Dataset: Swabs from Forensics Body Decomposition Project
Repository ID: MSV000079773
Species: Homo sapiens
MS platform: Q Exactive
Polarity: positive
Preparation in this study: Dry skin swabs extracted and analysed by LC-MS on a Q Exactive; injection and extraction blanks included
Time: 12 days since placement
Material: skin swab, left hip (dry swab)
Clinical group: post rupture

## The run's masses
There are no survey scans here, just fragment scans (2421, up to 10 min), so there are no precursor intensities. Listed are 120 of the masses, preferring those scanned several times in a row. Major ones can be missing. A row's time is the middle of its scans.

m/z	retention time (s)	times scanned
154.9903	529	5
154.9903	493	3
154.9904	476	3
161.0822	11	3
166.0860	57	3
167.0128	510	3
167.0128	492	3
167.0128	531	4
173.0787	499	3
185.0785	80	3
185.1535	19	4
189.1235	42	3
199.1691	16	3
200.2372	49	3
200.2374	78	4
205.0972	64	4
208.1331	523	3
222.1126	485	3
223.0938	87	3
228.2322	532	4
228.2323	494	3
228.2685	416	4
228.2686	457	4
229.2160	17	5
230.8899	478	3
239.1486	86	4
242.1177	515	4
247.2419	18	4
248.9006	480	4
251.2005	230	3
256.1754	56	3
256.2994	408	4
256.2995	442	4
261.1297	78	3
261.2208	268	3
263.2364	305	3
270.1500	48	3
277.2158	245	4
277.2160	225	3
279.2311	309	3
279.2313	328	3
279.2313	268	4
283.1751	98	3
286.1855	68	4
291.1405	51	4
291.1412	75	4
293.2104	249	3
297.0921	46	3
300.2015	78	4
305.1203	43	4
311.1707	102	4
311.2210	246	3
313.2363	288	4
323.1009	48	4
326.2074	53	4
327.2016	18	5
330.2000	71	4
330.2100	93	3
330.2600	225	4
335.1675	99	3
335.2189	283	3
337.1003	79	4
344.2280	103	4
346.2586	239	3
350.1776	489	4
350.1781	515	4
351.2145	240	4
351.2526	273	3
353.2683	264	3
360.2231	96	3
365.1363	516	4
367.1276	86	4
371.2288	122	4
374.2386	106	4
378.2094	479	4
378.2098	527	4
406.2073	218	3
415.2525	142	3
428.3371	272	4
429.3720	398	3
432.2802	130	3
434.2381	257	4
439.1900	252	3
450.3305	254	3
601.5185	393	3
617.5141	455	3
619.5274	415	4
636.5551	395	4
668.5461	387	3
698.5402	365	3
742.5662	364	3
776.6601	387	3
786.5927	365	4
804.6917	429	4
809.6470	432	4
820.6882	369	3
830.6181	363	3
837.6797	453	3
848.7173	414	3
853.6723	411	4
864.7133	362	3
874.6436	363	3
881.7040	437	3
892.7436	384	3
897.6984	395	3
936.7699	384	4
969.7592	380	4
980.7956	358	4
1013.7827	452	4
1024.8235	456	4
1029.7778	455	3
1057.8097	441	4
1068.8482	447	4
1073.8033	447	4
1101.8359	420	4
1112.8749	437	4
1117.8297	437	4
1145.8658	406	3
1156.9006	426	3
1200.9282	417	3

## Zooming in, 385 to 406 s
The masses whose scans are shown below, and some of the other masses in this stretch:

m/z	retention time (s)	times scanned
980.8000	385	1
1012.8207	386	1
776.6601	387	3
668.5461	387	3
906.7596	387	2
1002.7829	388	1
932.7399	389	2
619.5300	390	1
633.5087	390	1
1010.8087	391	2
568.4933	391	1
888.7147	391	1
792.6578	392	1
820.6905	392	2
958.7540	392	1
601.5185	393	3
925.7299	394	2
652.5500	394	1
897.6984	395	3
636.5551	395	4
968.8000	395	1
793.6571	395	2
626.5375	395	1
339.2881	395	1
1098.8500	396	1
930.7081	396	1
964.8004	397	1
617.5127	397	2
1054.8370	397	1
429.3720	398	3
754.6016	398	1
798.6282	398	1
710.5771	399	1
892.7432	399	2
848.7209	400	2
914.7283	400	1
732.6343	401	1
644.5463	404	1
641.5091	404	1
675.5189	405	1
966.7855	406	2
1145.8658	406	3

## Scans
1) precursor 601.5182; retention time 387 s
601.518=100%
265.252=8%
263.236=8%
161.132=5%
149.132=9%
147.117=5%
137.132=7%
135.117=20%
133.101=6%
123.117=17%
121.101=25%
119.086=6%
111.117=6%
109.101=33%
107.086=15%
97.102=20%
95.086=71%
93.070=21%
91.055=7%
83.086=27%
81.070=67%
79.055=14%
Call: Fragment formulas: 95.086 C7H11+, 81.070 C6H9+. The ion is C39H69O4+. Estimated probability 1.00. Class: Glycerolipids.

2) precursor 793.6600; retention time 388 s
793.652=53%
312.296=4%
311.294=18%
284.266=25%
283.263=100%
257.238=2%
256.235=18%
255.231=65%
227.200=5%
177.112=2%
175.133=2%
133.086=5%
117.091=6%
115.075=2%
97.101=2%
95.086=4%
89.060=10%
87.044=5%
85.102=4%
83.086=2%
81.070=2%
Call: Ion formula probably C44H90NO10+. The selected precursor is its M+1 isotope peak. Estimated probability 0.54.

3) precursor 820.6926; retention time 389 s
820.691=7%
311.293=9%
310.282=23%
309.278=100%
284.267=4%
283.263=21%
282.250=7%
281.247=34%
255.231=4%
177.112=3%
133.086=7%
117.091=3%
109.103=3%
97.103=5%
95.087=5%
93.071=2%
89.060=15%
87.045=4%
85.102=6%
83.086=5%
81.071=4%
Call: By mass alone: 89.060 C4H9O2+, 85.102 C6H13+.

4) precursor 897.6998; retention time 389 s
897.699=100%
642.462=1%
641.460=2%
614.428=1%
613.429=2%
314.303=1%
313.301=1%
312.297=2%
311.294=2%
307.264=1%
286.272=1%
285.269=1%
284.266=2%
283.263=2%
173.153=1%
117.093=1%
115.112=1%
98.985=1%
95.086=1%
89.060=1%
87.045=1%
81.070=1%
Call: Ion formula probably C50H98NaO11+. Estimated probability 0.58.

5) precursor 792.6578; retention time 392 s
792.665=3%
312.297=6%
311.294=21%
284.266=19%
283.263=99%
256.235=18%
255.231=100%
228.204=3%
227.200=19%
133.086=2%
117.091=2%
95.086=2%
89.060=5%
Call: Peaks explained: 283.263 C18H35O2+, 255.231 C16H31O2+. Tentatively CCCCCCCCCCCCCCCCCC(=O)OCCOCCOCCOCCOCCOCCOCCOC(=O)CCCCCCCCCCC or a related isomer (C44H86O10, [M+NH4]+). Estimated probability 0.56. Class: Glycerolipids.

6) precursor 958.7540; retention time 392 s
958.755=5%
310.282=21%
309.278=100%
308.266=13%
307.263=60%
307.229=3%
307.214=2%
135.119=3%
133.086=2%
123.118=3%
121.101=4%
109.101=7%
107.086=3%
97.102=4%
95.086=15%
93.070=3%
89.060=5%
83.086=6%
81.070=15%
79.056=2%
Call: Ion formula probably C52H105NNaO12+. This ion alone may not settle the call. Estimated probability 0.88.

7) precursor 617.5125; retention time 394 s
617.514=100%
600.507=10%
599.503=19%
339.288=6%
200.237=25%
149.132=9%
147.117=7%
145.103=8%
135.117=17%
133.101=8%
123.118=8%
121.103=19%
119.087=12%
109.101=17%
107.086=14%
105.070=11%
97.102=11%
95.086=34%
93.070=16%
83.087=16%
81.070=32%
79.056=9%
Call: Neutral losses: H2O to 599.503. Assigned ions: 599.503 C39H67O4+, 135.117 C10H15+, 109.101 C8H13+, 95.086 C7H11+, 93.070 C7H9+, 81.070 C6H9+. Ion formula probably C39H69O5+. Estimated probability 0.70.

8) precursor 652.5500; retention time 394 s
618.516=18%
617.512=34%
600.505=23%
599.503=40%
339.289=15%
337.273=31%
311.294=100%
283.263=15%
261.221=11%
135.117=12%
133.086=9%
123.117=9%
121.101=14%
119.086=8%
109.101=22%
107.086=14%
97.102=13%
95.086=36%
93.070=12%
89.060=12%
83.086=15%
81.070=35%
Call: Peaks explained: 599.503 C39H67O4+, 311.294 C20H39O2+, 95.086 C7H11+, 81.070 C6H9+. Ion formula probably C39H74NO6+.

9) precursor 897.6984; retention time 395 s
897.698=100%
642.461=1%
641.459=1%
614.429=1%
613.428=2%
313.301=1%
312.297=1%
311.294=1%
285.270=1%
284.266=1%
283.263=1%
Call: The ion is C50H98NaO11+. This ion alone may not settle the call.

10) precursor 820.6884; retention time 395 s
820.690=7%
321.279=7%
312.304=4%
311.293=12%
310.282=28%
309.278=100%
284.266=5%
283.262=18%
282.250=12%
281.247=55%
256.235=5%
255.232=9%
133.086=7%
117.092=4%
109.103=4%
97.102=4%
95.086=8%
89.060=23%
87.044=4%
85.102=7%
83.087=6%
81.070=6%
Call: By mass alone: 95.086 C7H11+, 89.060 C4H9O2+, 85.102 C6H13+, 81.070 C6H9+.

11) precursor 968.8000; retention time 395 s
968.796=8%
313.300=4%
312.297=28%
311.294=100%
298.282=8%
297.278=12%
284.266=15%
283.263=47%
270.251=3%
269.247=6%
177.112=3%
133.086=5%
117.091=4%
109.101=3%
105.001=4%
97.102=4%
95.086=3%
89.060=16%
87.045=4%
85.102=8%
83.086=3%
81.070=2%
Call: By mass alone: 89.060 C4H9O2+, 85.102 C6H13+.

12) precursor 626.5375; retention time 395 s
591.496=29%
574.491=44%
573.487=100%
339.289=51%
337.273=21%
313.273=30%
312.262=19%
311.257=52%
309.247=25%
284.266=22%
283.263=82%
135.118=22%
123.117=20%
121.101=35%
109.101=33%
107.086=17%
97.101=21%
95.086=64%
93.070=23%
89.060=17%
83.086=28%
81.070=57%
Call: Assigned ions: 573.487 C37H65O4+, 283.263 C18H35O2+, 95.086 C7H11+, 81.070 C6H9+. Ion C37H72NO6+, likely [M+NH4]+ of C37H68O6; structure open. Estimated probability 0.93.

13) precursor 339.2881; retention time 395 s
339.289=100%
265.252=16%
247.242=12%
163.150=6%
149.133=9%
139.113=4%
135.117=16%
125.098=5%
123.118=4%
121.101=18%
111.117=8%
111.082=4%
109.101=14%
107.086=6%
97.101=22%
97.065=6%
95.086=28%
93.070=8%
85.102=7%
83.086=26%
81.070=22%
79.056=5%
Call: Assigned product ions: 265.252 C18H33O+, 135.117 C10H15+, 97.101 C7H13+, 95.086 C7H11+, 83.086 C6H11+, 81.070 C6H9+. The ion is C21H39O3+. Estimated probability 1.00. Class: Glycerolipids.

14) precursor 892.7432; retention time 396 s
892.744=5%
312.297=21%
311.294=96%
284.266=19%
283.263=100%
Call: [M+NH4]+ of C50H98O11; probably CCCCCCCCCCCCCCCCCC(=O)OCCOCCOCCOCCOCCOCCOCCOCCOC(=O)CCCCCCCCCCCCCCC or a near isomer. Estimated probability 0.75. Class: Glycerolipids.

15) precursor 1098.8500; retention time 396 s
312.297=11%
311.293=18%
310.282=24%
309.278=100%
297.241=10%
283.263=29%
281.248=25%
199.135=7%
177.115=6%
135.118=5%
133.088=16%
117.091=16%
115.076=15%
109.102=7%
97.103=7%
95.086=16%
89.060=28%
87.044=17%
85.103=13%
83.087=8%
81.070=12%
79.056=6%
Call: By mass alone: 95.086 C7H11+, 89.060 C4H9O2+, 87.044 C4H7O2+, 81.070 C6H9+.

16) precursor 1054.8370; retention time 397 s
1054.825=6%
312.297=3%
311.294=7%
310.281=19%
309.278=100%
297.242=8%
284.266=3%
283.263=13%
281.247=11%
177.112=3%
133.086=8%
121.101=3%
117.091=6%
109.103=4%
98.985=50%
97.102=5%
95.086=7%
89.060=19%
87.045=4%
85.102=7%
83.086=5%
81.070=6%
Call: By mass alone: 117.091 C6H13O2+, 95.086 C7H11+, 89.060 C4H9O2+, 85.102 C6H13+, 81.070 C6H9+.

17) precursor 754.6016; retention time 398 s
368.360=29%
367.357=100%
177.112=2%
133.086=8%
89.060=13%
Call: Ion C40H84NO11+, likely [M+NH4]+ of C40H80O11; structure open. Estimated probability 0.96.
Candidates for C40H80O11 [M+NH4]+, with the chance of each: CCCCCCCCCCCCCCCCCCCCCC(=O)OCCOCCOCCOCCOCCOCCOCCOCCOCCO (in silico), p=0.20 | none of these, p=0.80

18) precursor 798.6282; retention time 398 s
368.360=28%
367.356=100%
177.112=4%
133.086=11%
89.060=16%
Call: Ion C42H88NO12+, likely [M+NH4]+ of C42H84O12; structure open. Estimated probability 0.95. Class: Fatty Acyls.
Candidates for C42H84O12 [M+NH4]+, with the chance of each: CCCCCCCCCCCCCCCCCCCCCC(=O)OCCOCCOCCOCCOCCOCCOCCOCCOCCOCCO (in silico), p=0.20 | none of these, p=0.80

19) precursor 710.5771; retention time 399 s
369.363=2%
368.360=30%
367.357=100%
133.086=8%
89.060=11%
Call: Tentatively CCCCCCCCCCCCCCCCCCCCCC(=O)OCCOCCOCCOCCOCCOCCOCCOCCO or a related isomer (C38H76O10, [M+NH4]+). Estimated probability 0.70. Class: Fatty Acyls.

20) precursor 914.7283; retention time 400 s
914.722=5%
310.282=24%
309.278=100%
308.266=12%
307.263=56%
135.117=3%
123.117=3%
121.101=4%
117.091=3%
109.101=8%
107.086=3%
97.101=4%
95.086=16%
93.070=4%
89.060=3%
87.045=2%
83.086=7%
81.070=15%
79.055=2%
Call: The ion is C50H101NNaO11+. This ion alone may not settle the call. Estimated probability 0.91.

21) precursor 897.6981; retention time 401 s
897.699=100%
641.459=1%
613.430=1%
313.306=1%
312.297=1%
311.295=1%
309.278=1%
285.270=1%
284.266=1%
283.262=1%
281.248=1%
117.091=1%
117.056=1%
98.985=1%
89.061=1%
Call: Comes out with scan 14, and the two masses fit one molecule, C50H98O11, as [M+NH4]+ there and [M+Na]+ here. That would make the ion C50H98NaO11+.

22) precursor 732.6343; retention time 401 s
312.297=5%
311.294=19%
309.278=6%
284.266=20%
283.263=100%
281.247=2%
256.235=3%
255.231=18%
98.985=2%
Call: Ion formula probably C42H86NO8+. Estimated probability 0.66.

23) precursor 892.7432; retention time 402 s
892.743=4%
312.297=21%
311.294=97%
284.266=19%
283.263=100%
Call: Fragment formulas: 311.294 C20H39O2+, 283.263 C18H35O2+. [M+NH4]+ of C50H98O11; probably CCCCCCCCCCCCCCCCCC(=O)OCCOCCOCCOCCOCCOCCOCCOCCOC(=O)CCCCCCCCCCCCCCC or a near isomer. Estimated probability 0.75. Class: Glycerolipids.

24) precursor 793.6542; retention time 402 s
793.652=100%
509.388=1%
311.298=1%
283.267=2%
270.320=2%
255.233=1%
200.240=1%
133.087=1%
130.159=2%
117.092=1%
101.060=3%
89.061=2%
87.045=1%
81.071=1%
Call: By mass alone: 130.159 C8H20N+, 117.092 C6H13O2+, 101.060 C5H9O2+.

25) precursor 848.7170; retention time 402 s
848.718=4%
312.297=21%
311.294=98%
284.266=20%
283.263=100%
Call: [M+NH4]+ of C48H94O10; probably CCCCCCCCCCCCCCCCCC(=O)OCCOCCOCCOCCOCCOCCOCCOC(=O)CCCCCCCCCCCCCCC or a near isomer. Estimated probability 0.75. Class: Glycerolipids.

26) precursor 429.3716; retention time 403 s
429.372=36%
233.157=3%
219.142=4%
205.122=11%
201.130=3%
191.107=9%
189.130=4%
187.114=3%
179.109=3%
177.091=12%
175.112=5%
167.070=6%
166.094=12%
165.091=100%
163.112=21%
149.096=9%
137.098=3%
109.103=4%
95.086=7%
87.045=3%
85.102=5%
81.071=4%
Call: The ion is C29H49O2+. Estimated probability 0.98. Class: Prenol lipids.
Candidates for C29H48O2 [M+H]+, with the chance of each: Cc1c(C)c2c(c(C)c1O)CCC(C)(C=CCC(C)CCCC(C)CCCC(C)C)O2, p=0.26 | none of these, p=0.74

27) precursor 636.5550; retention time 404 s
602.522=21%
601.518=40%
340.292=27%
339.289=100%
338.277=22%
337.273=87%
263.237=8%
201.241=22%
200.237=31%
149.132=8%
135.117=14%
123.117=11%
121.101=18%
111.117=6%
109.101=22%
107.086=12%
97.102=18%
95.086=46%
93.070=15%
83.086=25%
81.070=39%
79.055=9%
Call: The ion is C39H74NO5+. Estimated probability 1.00. Class: Glycerolipids.

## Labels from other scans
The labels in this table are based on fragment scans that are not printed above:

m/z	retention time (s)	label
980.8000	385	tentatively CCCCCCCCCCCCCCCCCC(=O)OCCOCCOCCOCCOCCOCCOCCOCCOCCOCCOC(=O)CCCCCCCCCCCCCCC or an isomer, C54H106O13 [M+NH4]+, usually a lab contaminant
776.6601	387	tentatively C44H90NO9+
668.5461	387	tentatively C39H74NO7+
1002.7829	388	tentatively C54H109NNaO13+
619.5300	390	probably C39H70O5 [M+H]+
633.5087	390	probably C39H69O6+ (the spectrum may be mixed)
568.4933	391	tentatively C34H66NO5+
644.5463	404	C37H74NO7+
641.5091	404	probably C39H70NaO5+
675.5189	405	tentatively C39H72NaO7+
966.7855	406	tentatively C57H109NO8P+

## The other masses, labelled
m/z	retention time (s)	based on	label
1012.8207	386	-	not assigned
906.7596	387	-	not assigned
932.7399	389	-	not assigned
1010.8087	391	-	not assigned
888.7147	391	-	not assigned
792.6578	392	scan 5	tentatively CCCCCCCCCCCCCCCCCC(=O)OCCOCCOCCOCCOCCOCCOCCOC(=O)CCCCCCCCCCC or an isomer, C44H86O10 [M+NH4]+, usually a lab contaminant
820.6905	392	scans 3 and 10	not assigned
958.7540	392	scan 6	tentatively C52H105NNaO12+
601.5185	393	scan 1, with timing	probably [M+H-H2O]+ of the molecule that gives 619.5300 (C39H70O5)
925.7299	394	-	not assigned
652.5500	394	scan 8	tentatively C39H74NO6+
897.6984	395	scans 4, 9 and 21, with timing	probably [M+Na]+ of the molecule that gives 892.7432 (C50H98O11), usually a lab contaminant
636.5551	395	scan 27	C39H74NO5+
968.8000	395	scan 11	not assigned
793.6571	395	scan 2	perhaps an isotope peak of C44H90NO10+
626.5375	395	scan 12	probably C37H68O6 [M+NH4]+
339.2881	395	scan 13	C21H39O3+
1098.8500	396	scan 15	not assigned
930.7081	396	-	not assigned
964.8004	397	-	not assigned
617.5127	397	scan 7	tentatively C39H69O5+
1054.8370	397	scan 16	not assigned
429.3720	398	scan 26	C29H49O2+
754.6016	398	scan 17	probably C40H80O11 [M+NH4]+
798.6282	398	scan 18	probably C42H84O12 [M+NH4]+
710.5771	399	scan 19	tentatively CCCCCCCCCCCCCCCCCCCCCC(=O)OCCOCCOCCOCCOCCOCCOCCOCCO or an isomer, C38H76O10 [M+NH4]+, usually a lab contaminant
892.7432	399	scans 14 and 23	likely CCCCCCCCCCCCCCCCCC(=O)OCCOCCOCCOCCOCCOCCOCCOCCOC(=O)CCCCCCCCCCCCCCC or an isomer, C50H98O11 [M+NH4]+, usually a lab contaminant
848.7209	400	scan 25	likely CCCCCCCCCCCCCCCCCC(=O)OCCOCCOCCOCCOCCOCCOCCOC(=O)CCCCCCCCCCCCCCC or an isomer, C48H94O10 [M+NH4]+, usually a lab contaminant
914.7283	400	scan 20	probably C50H101NNaO11+
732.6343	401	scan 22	tentatively C42H86NO8+
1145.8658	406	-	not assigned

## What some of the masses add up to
- At 390 s, 2 masses probably come from one molecule, C39H70O5: 619.5300 [M+H]+ and 601.5185 [M+H-H2O]+.
- At 399 s, 2 masses probably come from one molecule, likely CCCCCCCCCCCCCCCCCC(=O)OCCOCCOCCOCCOCCOCCOCCOCCOC(=O)CCCCCCCCCCCCCCC or an isomer (C50H98O11), usually a lab contaminant: 892.7432 [M+NH4]+ and 897.6984 [M+Na]+.